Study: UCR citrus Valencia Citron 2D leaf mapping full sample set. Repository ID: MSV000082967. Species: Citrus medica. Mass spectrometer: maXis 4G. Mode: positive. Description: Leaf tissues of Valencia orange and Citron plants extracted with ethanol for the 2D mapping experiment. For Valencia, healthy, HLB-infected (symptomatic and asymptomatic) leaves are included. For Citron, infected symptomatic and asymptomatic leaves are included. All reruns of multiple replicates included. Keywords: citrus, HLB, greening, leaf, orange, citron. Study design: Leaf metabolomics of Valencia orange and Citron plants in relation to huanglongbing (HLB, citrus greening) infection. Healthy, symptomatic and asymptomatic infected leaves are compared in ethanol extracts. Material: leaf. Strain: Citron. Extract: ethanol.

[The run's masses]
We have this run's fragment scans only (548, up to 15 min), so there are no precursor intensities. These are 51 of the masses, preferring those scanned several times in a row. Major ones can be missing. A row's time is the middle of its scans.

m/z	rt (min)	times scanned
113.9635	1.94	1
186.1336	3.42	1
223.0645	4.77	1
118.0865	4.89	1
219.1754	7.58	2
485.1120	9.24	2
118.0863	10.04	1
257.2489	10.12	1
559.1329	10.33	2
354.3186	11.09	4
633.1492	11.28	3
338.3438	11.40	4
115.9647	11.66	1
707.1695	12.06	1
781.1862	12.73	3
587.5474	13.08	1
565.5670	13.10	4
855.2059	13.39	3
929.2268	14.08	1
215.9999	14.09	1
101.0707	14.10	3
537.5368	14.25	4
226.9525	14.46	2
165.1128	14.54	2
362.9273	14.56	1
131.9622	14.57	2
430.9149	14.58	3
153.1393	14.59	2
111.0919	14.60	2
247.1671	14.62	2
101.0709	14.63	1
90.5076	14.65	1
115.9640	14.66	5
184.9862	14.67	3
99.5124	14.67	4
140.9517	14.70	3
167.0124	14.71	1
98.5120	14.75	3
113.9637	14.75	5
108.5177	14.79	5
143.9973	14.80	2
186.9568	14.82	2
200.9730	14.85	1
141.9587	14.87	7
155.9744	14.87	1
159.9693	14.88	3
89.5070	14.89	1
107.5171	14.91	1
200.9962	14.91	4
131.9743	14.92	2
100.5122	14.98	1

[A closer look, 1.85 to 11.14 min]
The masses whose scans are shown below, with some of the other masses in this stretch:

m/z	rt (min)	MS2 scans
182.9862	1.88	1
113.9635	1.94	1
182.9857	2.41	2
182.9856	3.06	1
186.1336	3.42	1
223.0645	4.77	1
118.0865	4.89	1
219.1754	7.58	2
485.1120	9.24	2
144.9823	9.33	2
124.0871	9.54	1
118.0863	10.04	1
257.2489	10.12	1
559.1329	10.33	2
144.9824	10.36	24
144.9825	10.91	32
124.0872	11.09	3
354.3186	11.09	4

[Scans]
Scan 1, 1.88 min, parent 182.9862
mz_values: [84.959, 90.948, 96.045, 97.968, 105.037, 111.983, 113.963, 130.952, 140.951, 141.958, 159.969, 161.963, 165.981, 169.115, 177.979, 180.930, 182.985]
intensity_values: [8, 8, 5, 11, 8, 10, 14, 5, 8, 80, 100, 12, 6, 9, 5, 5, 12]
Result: Reads as inorganic or metal-containing ion.

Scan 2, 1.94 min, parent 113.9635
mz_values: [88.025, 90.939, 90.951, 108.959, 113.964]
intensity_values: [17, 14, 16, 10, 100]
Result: Likely iron adduct ion: FeC2H4NO+. A better scan would help confirm this.

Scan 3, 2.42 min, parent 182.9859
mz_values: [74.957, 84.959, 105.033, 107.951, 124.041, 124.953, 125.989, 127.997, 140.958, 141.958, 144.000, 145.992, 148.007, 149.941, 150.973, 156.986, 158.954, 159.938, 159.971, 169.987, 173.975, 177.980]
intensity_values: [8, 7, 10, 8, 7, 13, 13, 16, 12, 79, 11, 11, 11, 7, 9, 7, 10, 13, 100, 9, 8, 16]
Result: The ion is C9H4NaOS+. A better scan would help confirm this. Much of the strong signal is not assigned to this ion.

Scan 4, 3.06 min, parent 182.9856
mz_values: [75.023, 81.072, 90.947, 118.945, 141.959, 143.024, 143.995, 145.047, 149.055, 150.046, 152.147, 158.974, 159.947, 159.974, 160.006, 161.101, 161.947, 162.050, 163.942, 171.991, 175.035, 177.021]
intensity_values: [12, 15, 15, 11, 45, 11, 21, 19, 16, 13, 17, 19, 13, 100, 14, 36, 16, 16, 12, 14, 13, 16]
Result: Reads as inorganic or metal-containing ion. A better scan would help confirm this.

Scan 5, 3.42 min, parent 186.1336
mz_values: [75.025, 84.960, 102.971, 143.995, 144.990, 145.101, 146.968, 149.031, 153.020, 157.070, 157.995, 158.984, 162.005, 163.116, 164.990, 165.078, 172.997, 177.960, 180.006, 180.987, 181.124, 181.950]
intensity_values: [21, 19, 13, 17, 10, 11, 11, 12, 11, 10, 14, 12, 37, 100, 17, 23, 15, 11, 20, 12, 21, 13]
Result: No confident formula. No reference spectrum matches.

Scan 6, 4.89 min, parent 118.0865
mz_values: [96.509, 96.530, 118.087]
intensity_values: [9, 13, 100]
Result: The ion is C5H12NO2+. A better scan would help confirm this.

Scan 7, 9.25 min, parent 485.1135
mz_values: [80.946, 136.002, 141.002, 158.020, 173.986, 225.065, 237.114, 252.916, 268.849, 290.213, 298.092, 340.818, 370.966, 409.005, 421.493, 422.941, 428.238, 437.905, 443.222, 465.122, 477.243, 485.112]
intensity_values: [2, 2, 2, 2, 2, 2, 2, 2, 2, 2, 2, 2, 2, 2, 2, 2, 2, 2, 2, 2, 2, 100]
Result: Best ion formula, uncertain: C23H21F3N2NaO3S+. Another ion of the same compound would help confirm this.

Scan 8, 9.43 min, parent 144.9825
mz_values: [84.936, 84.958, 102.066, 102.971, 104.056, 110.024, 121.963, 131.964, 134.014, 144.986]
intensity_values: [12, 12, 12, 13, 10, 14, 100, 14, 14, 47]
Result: Best ion formula, uncertain: C2H7ClO3P+. A better scan would help confirm this. Much of the strong signal is not assigned to this ion.

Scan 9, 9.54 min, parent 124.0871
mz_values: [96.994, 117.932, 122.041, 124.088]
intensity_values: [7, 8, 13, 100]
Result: Best ion formula, uncertain: C6H10N3+.

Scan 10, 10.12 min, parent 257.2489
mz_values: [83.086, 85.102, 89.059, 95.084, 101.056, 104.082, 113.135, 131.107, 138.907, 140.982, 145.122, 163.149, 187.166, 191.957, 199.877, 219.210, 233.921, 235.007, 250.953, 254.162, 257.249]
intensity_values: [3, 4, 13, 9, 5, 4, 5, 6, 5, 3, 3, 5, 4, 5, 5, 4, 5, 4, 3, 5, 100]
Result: Likely formula C16H32O2 ([M+H]+, ion C16H33O2+).

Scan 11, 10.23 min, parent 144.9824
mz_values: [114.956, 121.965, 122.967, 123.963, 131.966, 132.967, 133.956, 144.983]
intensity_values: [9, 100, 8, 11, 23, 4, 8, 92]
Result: Reads as inorganic or metal-containing ion.

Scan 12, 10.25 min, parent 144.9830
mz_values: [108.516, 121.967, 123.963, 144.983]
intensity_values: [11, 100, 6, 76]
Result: Best ion formula, uncertain: C5H2N2NaS+. A better scan would help confirm this. Much of the strong signal is not assigned to this ion.

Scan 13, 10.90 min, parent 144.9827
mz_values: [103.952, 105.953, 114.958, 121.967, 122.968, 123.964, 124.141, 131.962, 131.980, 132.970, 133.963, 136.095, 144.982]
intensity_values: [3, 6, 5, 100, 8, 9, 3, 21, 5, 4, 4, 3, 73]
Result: Reads as inorganic or metal-containing ion.

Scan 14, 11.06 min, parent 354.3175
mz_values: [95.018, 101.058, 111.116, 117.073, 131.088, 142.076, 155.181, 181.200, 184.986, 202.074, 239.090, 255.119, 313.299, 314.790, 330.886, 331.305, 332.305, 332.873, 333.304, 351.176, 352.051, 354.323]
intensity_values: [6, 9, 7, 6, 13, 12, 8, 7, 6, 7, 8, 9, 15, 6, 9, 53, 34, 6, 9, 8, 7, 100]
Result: No confident formula. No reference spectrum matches.

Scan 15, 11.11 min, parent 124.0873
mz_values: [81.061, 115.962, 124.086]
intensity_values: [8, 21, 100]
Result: Best ion formula, uncertain: C6H10N3+. A better scan would help confirm this.

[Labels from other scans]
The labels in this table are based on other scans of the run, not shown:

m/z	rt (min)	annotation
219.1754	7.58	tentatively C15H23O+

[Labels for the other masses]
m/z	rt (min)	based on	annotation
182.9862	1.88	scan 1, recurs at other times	probably an inorganic or metal-containing ion (perhaps background, or a peak's tail)
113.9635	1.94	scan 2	probably an iron adduct ion
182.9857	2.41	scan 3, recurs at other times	probably C9H4NaOS+ (the spectrum may be mixed) (perhaps background, or a peak's tail)
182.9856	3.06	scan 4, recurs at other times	probably an inorganic or metal-containing ion (perhaps background, or a peak's tail)
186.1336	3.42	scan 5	unlabelled
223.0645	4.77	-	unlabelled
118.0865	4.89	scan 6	probably C5H12NO2+
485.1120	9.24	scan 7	tentatively C23H21F3N2NaO3S+
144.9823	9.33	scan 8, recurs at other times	tentatively C2H7ClO3P+ (the spectrum may be mixed) (perhaps background, or a peak's tail)
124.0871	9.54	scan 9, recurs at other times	tentatively C6H10N3+ (perhaps background, or a peak's tail)
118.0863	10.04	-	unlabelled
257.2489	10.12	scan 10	probably C16H32O2 [M+H]+
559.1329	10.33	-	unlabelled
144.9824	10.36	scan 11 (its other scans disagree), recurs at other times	probably an inorganic or metal-containing ion (perhaps background, or a peak's tail)
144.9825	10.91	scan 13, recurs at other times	probably an inorganic or metal-containing ion (perhaps background, or a peak's tail)
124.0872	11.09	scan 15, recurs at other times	tentatively C6H10N3+ (perhaps background, or a peak's tail)
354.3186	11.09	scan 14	unlabelled